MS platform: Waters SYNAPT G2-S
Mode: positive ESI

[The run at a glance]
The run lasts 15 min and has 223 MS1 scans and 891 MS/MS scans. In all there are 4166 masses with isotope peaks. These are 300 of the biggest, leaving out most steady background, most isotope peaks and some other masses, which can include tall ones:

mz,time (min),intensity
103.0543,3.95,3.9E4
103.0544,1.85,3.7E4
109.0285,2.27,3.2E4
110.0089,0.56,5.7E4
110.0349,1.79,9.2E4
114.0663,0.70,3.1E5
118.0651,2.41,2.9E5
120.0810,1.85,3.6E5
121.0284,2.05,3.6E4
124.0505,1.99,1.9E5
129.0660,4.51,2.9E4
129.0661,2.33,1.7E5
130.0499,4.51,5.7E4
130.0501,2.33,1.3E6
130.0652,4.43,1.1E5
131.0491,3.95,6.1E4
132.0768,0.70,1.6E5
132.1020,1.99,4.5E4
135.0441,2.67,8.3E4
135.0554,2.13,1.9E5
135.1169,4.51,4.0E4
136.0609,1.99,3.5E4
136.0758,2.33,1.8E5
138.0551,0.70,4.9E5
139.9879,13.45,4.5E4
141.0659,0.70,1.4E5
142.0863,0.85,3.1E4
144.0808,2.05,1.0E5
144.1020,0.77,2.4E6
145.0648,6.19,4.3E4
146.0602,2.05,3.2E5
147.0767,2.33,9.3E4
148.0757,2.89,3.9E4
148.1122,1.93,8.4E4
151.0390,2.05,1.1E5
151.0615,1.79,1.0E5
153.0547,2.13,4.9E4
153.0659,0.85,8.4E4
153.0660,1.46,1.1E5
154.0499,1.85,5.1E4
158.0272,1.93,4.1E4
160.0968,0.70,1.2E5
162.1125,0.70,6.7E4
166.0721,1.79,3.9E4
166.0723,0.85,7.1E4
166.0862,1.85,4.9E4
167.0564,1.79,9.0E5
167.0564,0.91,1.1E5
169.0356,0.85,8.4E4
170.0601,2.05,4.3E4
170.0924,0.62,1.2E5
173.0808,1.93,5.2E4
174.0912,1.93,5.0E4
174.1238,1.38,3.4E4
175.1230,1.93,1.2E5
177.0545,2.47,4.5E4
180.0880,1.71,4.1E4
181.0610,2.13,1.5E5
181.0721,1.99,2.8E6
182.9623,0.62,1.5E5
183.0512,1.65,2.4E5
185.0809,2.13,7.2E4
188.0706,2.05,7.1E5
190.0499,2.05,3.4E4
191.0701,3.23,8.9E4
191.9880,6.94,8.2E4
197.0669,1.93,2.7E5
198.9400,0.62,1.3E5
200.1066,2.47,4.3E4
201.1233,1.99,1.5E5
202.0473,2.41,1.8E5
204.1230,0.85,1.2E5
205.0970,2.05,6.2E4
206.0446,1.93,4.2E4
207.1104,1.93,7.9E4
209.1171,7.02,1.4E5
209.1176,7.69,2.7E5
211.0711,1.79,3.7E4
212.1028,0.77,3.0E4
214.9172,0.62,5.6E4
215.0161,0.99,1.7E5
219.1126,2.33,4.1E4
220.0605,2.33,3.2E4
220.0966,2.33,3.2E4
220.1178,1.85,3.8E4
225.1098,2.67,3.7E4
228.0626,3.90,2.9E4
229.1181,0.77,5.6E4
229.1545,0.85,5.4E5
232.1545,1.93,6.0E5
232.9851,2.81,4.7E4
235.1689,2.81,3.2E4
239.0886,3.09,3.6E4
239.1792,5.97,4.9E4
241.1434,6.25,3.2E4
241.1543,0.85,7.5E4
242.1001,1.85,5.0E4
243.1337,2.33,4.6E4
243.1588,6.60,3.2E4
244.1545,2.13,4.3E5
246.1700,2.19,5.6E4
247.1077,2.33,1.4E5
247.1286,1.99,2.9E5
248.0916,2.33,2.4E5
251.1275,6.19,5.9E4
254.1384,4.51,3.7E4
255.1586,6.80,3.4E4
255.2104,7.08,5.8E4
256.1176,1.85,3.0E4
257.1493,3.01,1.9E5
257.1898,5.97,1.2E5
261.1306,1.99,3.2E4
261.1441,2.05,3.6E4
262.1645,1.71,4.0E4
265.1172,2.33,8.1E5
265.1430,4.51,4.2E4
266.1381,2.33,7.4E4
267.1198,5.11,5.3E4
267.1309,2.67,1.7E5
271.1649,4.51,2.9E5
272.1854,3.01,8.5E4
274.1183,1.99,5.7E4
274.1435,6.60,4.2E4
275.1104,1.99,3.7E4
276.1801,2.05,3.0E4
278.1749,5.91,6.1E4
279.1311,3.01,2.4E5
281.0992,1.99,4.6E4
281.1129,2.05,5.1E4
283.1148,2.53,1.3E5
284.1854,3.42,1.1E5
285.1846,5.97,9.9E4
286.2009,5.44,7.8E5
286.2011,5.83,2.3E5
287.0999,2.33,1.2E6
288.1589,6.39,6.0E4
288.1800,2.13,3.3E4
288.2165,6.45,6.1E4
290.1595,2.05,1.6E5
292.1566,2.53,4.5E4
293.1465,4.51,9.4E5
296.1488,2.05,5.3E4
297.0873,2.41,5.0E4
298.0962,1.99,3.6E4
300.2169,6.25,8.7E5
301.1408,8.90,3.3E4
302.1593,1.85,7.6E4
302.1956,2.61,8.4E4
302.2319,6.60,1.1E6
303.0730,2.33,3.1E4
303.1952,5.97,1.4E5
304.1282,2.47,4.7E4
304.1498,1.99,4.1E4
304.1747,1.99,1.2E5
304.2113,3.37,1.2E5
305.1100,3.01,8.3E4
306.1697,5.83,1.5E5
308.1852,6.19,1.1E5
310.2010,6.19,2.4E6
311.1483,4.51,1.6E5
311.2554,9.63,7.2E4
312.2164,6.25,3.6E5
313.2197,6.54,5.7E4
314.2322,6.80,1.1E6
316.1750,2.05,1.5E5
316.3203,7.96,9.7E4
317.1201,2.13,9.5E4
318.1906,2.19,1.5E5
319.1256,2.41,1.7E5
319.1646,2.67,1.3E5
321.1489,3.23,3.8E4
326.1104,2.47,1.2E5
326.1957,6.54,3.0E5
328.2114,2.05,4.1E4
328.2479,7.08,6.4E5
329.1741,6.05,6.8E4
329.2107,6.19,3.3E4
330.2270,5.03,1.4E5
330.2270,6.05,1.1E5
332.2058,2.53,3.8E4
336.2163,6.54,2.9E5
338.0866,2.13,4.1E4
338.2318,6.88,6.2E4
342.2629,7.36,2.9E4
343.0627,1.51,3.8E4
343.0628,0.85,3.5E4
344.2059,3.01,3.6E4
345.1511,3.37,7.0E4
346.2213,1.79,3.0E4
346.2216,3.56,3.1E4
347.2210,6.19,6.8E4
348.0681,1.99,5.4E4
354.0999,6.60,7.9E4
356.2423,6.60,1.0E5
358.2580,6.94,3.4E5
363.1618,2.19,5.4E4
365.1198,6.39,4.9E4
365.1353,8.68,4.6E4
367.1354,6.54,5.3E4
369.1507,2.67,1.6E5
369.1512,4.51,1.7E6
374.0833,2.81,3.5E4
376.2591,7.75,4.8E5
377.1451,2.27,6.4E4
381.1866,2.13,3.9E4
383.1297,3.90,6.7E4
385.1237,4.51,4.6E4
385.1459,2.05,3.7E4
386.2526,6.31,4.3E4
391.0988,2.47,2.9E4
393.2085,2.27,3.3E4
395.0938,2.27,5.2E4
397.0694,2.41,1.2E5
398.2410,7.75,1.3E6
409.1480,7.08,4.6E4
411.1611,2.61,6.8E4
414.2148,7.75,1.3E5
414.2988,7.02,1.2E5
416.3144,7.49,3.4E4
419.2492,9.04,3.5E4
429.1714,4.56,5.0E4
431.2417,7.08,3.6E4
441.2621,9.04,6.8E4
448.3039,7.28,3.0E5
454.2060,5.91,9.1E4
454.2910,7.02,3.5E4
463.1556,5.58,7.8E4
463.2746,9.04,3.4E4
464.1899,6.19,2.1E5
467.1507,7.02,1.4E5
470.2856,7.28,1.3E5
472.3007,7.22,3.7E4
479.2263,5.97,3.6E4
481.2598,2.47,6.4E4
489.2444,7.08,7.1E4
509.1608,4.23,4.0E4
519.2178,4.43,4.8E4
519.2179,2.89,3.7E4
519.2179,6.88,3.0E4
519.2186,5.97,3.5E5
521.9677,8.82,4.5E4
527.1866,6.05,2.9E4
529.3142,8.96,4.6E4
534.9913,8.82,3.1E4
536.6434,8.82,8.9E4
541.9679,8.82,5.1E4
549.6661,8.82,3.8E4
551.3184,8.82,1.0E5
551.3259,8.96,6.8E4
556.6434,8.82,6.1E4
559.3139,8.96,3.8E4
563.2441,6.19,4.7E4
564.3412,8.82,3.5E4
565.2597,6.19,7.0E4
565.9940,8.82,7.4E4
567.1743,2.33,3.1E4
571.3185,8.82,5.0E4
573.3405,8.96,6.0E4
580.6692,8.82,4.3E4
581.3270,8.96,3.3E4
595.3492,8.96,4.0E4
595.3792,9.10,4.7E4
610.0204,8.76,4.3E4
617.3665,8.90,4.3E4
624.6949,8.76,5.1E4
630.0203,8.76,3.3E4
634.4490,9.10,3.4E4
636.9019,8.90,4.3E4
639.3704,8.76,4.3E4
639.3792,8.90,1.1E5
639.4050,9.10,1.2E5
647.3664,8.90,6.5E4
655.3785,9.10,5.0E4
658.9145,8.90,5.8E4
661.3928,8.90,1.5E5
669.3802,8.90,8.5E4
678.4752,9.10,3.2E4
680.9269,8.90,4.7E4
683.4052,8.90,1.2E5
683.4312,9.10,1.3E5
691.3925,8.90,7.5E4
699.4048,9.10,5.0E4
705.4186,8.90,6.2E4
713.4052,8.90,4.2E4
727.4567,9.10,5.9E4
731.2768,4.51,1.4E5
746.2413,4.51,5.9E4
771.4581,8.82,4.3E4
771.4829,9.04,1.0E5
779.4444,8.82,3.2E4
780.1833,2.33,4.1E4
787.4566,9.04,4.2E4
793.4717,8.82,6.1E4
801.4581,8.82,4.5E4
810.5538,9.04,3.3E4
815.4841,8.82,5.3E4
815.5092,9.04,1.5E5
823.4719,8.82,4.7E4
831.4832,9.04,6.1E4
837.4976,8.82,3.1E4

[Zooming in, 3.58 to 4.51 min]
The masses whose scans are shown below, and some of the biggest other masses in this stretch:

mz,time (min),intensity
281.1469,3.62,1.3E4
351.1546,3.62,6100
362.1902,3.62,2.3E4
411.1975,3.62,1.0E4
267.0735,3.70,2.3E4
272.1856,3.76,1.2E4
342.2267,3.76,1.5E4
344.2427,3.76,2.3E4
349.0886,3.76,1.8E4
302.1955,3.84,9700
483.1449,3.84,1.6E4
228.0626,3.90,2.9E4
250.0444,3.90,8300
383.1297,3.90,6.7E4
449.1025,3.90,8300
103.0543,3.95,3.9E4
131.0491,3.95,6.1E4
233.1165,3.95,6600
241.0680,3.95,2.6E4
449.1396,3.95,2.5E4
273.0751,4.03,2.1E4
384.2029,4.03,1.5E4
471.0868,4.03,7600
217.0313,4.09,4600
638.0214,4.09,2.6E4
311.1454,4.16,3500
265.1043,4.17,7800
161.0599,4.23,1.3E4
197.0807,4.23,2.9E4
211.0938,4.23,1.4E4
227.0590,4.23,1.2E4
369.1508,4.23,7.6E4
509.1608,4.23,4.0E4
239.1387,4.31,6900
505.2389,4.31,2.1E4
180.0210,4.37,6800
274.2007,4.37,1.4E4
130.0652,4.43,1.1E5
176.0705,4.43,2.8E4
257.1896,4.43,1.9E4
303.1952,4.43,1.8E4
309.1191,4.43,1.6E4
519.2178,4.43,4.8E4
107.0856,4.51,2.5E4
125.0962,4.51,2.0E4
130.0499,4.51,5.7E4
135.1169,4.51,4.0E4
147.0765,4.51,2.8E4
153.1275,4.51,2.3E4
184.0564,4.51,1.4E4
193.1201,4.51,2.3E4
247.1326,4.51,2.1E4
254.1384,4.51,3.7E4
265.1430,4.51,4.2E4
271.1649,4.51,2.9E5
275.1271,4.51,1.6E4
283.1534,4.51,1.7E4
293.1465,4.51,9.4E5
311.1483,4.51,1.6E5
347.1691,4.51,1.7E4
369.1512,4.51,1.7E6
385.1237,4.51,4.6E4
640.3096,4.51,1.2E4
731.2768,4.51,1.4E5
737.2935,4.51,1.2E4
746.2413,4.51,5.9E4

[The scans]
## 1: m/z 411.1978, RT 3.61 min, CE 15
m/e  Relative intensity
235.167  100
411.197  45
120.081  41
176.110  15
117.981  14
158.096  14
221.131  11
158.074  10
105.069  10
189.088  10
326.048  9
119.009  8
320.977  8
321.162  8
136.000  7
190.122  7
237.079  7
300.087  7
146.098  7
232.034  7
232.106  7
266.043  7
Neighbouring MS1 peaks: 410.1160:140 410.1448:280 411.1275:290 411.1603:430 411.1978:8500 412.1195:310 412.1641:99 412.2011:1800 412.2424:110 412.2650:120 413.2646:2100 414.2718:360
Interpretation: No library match. No formula scored well. Neutral losses: C6H8O6 to 235.167. Low-mass fragments fit 120.081 C8H10N+.

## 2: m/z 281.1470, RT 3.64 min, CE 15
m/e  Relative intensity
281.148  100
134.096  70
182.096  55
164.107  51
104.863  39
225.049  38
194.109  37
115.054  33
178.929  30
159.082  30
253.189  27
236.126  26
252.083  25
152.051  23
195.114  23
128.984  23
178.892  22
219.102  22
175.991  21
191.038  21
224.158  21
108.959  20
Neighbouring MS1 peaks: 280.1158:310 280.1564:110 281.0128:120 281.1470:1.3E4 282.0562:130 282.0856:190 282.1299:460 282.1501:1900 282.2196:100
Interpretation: Tentative composition C12H22N2NaO4+. This ion alone may not settle the call. Much of the strong signal is not assigned to this ion.

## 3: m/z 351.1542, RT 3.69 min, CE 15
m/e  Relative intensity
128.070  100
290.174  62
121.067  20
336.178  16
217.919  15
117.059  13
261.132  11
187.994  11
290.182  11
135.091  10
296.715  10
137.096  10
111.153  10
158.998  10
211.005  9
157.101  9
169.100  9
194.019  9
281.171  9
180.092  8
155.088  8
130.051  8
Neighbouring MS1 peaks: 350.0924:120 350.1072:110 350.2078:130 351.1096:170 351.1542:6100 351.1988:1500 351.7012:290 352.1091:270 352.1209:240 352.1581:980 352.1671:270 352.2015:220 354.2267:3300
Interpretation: Tentative composition C17H23N2O6+. A better scan would help confirm this. Much of the strong signal is not assigned to this ion.

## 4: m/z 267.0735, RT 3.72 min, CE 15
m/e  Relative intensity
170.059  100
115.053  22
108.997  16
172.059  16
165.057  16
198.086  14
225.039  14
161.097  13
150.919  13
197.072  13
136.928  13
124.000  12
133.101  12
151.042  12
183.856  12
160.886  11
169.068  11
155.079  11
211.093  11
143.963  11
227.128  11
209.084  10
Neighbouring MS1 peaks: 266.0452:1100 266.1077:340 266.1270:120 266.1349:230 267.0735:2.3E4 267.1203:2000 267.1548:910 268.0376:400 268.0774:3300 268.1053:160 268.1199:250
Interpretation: Tentative composition C13H12N2NaO3+. A better scan would help confirm this.
Chance of each structure for C13H12N2O3 [M+Na]+: 11% 2-[3-(1H-indol-2-yl)prop-2-enoylamino]acetic acid, O=C(O)CNC(=O)C=Cc1cc2ccccc2[nH]1; 4% Indolyl-3-acryloylglycine, O=C(O)CNC(=O)C=Cc1c[nH]c2ccccc12; 85% none of these
Assigned peaks: m/z 124.000 C3H3NNaO3+ (loss of C10H9N); m/z 197.072 C12H9N2O+ (loss of CH3NaO2)

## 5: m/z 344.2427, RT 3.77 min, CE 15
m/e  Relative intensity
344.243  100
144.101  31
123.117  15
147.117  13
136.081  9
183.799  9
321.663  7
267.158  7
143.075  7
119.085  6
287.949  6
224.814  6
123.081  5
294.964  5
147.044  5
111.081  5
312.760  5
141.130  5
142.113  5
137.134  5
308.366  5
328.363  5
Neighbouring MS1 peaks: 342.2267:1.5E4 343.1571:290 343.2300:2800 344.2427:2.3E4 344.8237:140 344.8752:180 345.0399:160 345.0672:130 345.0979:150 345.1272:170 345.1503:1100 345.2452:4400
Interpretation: Tentative composition C18H34NO5+.

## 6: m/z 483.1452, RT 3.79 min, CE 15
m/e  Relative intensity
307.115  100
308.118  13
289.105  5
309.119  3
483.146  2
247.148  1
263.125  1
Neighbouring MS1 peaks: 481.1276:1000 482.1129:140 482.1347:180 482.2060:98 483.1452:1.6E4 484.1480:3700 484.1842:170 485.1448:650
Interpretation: Tentative composition C20H28NaO12+.
Assigned peaks: m/z 307.115 C14H20NaO6+ (loss of C6H8O6); m/z 483.146 precursor

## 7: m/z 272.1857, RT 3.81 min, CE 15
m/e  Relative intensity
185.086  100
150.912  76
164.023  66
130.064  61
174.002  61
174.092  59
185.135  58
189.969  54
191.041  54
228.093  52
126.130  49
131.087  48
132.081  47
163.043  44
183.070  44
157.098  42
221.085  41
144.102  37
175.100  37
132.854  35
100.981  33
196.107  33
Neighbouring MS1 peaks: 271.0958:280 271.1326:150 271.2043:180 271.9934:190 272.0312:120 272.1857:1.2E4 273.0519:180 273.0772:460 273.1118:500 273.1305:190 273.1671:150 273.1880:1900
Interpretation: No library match. No formula scored well.

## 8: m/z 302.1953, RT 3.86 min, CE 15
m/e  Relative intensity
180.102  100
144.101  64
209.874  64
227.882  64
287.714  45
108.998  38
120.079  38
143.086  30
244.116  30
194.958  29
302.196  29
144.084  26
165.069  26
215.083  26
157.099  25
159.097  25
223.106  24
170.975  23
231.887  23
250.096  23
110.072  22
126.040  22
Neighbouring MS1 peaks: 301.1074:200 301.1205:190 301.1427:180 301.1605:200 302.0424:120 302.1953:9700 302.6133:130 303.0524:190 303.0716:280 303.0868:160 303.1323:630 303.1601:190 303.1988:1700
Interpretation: Tentative composition C15H28NO5+. The call may need more than this one scan. Much of the strong signal is not assigned to this ion.

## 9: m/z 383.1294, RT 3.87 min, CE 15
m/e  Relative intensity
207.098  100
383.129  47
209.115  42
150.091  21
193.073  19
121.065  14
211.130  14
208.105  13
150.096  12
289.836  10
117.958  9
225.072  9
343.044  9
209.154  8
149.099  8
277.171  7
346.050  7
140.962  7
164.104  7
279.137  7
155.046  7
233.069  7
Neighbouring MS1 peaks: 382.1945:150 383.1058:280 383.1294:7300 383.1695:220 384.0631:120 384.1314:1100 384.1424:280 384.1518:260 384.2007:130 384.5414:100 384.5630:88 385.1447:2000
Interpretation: Ion C16H24NaO9+, likely [M+Na]+ of C16H24O9; structure open. A better scan would help confirm this.
Assigned peaks: m/z 121.065 C8H9O+; m/z 155.046 C9H8NaO+; m/z 207.098 C10H16NaO3+ (loss of C6H8O6); m/z 209.115 C10H18NaO3+ (loss of C6H6O6); m/z 209.154 C13H21O2+ (loss of C3H3NaO7); m/z 211.130 C10H20NaO3+ (loss of C6H4O6); m/z 225.072 C9H14NaO5+ (loss of C7H10O4); m/z 383.129 precursor

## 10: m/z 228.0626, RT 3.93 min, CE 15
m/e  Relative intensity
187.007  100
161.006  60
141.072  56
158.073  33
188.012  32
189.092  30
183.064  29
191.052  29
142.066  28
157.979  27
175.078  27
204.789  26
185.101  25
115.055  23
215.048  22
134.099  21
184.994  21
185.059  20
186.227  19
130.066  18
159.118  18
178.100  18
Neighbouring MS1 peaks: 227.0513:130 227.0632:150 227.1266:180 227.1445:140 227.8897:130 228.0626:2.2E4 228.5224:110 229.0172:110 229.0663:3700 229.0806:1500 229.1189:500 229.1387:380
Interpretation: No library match. No formula scored well. Low-mass fragments fit 142.066 C10H8N+, 130.066 C9H8N+, 115.055 C9H7+.

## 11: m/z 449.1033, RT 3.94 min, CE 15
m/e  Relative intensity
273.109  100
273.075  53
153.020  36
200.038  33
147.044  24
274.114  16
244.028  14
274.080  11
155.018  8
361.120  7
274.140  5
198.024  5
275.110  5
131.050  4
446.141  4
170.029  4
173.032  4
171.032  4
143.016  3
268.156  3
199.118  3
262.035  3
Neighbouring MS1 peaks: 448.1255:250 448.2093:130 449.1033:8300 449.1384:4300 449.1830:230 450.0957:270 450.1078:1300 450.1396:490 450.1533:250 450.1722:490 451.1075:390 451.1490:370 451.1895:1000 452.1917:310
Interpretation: Tentative composition C21H21O11+. A better scan would help confirm this.

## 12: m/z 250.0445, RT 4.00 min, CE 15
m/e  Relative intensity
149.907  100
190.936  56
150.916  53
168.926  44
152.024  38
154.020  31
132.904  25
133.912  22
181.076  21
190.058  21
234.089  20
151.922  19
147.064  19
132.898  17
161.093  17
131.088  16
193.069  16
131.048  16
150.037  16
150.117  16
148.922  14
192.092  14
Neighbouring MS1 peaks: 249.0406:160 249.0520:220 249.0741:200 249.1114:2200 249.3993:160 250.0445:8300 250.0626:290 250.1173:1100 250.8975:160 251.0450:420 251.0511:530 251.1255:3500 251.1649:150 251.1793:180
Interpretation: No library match. No formula scored well.

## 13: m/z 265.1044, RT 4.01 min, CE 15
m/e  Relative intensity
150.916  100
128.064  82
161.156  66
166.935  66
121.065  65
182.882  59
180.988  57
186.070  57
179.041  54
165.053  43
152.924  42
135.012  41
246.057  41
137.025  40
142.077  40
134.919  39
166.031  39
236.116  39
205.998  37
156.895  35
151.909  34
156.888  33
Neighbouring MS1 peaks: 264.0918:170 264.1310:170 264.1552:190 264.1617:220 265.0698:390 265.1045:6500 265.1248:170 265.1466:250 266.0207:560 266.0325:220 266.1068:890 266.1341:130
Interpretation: Tentative composition C14H17O5+. This ion alone may not settle the call. Much of the strong signal is not assigned to this ion.

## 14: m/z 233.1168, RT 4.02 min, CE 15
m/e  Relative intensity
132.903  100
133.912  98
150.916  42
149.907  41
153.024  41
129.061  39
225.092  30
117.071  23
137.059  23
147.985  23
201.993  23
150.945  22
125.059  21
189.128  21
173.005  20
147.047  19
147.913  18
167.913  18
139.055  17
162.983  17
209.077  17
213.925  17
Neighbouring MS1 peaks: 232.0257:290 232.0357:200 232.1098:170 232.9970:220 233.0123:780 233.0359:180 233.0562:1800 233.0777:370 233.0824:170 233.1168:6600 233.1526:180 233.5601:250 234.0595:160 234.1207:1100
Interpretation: Tentative composition C14H17O3+. A better scan would help confirm this. Much of the strong signal is not assigned to this ion.

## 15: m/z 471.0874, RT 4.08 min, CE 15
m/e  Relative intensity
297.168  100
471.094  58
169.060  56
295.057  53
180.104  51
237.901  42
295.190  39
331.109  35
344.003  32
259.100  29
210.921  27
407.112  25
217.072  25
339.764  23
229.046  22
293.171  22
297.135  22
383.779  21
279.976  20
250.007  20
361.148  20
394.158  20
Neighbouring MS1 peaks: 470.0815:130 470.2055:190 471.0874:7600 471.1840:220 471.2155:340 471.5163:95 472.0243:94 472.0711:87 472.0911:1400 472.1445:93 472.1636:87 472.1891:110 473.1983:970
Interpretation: Tentative composition C21H20NaO11+. This ion alone may not settle the call. Much of the strong signal is not assigned to this ion.

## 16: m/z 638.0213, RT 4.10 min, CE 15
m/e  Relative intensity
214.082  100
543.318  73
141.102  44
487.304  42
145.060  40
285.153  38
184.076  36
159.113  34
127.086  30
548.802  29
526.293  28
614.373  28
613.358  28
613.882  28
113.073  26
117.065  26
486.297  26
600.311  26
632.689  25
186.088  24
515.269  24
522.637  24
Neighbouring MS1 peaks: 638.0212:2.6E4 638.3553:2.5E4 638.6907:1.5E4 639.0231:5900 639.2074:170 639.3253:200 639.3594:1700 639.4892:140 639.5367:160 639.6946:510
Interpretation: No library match. No formula scored well. Low-mass fragments fit 145.060 C5H9N2O3+, 117.065 C4H9N2O2+. The spectrum may be mixed.

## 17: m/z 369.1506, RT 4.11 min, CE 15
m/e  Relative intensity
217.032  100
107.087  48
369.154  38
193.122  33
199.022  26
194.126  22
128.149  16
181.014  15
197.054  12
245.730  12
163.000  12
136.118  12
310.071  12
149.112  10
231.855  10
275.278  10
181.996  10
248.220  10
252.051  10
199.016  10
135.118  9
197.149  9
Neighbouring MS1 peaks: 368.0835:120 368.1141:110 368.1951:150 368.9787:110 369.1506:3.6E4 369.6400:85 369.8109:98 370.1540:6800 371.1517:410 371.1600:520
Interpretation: Tentative composition C16H26NaO8+. A better scan would help confirm this.
Assigned peaks: m/z 107.087 C8H11+; m/z 135.118 C10H15+; m/z 163.000 C6H4NaO4+; m/z 181.014 C8H5O5+; m/z 199.022 C6H8NaO6+ (loss of C10H18O2); m/z 217.032 C6H10NaO7+ (loss of C10H16O); m/z 369.154 precursor

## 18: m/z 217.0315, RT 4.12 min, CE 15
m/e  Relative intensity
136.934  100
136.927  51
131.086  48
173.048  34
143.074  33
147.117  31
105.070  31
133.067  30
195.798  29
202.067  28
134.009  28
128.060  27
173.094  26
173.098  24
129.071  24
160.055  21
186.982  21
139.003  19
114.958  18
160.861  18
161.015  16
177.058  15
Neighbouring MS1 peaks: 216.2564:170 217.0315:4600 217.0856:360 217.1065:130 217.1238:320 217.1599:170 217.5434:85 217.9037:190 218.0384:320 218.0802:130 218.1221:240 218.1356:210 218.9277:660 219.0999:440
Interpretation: Tentative composition C6H10NaO7+. Possibly formed in the source. Much of the strong signal is not assigned to this ion.

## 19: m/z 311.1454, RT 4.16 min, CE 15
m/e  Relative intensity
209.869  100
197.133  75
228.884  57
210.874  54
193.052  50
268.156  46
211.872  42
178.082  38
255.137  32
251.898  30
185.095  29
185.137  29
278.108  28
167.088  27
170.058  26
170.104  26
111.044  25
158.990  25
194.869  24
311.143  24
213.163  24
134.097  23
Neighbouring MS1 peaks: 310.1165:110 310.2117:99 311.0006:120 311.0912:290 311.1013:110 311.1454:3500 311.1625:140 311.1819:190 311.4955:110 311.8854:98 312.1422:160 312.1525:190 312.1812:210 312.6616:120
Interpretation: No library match. No formula scored well. Low-mass fragments fit 134.097 C9H12N+.

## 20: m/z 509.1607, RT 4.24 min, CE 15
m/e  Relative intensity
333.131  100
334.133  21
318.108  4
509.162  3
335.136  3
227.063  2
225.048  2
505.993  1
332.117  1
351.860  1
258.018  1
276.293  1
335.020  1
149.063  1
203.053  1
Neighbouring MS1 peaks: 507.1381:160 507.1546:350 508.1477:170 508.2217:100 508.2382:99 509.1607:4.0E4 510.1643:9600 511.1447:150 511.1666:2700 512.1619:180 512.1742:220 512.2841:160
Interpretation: Tentative composition C22H30NaO12+.
Assigned peaks: m/z 333.131 C16H22NaO6+ (loss of C6H8O6); m/z 509.162 precursor

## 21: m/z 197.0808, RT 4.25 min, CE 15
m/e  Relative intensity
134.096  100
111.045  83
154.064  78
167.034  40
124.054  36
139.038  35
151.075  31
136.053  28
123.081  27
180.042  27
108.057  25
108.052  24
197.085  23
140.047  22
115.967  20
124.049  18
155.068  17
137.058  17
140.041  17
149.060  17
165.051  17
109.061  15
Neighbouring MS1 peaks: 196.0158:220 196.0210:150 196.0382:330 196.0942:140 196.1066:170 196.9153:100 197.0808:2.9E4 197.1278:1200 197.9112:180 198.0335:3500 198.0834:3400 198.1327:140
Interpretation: The ion is C10H13O4+.

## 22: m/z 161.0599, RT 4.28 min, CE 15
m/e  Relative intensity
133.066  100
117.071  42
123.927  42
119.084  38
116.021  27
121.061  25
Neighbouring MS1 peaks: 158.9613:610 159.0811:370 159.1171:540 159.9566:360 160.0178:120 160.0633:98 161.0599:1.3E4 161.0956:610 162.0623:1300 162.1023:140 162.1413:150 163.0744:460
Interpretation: Tentative composition C10H9O2+.
Chance of each structure for C10H8O2 [M+H]+: 5% 10,12-dioxatetracyclo[6.3.1.02,7.09,11]dodeca-2,4,6-triene, c1ccc2c(c1)C1OC2C2OC12; 4% 6-[(E)-pent-3-en-1-ynyl]pyran-2-one, CC=CC#Cc1cccc(=O)o1; 3% 6-ethenyl-3H-1-benzofuran-2-one, C=Cc1ccc2c(c1)OC(=O)C2; 88% none of these
Assigned peaks: m/z 117.071 C9H9+ (loss of CO2); m/z 133.066 C9H9O+ (loss of CO)

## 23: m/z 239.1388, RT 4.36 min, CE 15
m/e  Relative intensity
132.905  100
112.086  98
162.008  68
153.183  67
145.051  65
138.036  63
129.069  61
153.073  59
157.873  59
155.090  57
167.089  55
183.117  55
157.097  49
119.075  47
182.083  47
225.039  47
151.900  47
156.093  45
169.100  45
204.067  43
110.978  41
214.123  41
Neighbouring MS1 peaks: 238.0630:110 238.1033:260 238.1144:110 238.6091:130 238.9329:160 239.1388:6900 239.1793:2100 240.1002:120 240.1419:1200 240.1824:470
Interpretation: The ion is C12H19N2O3+. A better scan would help confirm this. Much of the strong signal is not assigned to this ion.

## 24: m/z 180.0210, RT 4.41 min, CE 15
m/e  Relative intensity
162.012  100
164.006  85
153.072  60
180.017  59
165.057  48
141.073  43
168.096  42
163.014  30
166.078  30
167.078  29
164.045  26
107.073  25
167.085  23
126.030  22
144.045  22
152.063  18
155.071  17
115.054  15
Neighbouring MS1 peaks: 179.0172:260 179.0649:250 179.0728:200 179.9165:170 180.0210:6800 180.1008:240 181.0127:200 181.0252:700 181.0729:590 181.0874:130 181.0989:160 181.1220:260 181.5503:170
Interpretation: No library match. No formula scored well. Neutral losses: H2O to 162.012, HCl to 144.045.

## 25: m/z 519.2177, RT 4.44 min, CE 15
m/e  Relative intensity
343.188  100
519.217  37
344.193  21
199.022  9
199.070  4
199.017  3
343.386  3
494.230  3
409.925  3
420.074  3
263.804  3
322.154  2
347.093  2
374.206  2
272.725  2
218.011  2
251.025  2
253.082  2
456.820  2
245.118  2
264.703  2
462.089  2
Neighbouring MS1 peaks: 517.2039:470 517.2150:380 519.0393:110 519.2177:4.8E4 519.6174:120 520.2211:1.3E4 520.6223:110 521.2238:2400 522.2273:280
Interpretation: Ion C25H36NaO10+, likely [M+Na]+ of C25H36O10; structure open.
Assigned peaks: m/z 199.022 C6H8NaO6+; m/z 343.188 C19H28NaO4+ (loss of C6H8O6); m/z 519.217 precursor

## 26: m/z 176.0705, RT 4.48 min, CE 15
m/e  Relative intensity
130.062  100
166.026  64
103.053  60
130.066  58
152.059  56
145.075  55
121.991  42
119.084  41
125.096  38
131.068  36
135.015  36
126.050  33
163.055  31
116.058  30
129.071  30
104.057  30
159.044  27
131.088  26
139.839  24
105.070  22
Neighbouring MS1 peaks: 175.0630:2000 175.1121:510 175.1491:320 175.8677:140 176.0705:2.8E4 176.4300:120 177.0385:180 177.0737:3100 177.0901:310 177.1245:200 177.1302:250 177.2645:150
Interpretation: Ion C10H10NO2+, likely [M+H]+ of C10H9NO2; structure open. Much of the strong signal is not assigned to this ion.

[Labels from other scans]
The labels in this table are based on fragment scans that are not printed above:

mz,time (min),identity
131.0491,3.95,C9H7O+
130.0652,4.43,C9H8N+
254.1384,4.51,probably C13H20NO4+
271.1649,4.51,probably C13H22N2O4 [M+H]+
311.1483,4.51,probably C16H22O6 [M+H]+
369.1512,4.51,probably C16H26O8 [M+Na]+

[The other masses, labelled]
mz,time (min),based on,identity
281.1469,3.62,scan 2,tentatively C12H22N2NaO4+ (the spectrum may be mixed)
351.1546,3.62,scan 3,tentatively C17H23N2O6+ (the spectrum may be mixed)
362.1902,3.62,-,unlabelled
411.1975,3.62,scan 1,unlabelled
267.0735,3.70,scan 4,tentatively C13H12N2NaO3+
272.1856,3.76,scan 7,unlabelled
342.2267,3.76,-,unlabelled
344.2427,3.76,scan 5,tentatively C18H34NO5+
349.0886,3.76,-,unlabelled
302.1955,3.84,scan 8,tentatively C15H28NO5+ (the spectrum may be mixed)
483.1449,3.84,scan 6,tentatively C20H28NaO12+
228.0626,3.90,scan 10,unlabelled
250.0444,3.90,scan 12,unlabelled
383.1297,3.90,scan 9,probably C16H24O9 [M+Na]+
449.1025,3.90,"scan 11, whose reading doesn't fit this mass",unlabelled
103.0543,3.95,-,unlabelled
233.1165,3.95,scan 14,tentatively C14H17O3+ (the spectrum may be mixed)
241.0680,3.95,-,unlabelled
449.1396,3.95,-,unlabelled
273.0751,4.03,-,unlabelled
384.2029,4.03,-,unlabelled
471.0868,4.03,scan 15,tentatively C21H20NaO11+ (the spectrum may be mixed)
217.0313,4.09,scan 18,tentatively C6H10NaO7+ (the spectrum may be mixed)
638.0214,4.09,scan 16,unlabelled
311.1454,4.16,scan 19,unlabelled
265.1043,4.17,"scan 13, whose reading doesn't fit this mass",unlabelled
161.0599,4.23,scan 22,tentatively C10H9O2+
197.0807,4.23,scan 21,probably C10H13O4+
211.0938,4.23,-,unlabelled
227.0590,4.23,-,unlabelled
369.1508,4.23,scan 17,tentatively C16H26NaO8+
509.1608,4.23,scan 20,tentatively C22H30NaO12+
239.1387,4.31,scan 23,probably C12H19N2O3+ (the spectrum may be mixed)
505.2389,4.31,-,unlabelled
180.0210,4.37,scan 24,unlabelled
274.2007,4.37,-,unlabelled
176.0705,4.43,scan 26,probably C10H9NO2 [M+H]+ (the spectrum may be mixed)
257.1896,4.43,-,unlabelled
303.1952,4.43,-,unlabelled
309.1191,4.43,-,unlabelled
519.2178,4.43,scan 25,probably C25H36O10 [M+Na]+
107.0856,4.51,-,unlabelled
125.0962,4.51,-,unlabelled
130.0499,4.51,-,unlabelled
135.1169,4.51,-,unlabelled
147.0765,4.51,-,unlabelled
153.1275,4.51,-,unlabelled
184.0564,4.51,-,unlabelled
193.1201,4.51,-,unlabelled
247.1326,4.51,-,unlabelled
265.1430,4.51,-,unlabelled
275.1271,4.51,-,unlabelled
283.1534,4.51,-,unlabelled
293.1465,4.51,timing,probably [M+Na]+ of the molecule that gives 271.1649 (C13H22N2O4)
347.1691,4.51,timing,probably [M+H]+ of the molecule that gives 369.1512 (C16H26O8)
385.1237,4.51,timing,probably [M+K]+ of the molecule that gives 369.1512 (C16H26O8)
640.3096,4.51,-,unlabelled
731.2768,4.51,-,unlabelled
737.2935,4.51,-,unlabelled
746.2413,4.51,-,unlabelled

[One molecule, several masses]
- At 4.51 min, 3 masses probably come from one molecule, C16H26O8: 369.1512 [M+Na]+, 347.1691 [M+H]+ and 385.1237 [M+K]+.
- At 4.51 min, 2 masses probably come from one molecule, C13H22N2O4: 271.1649 [M+H]+ and 293.1465 [M+Na]+.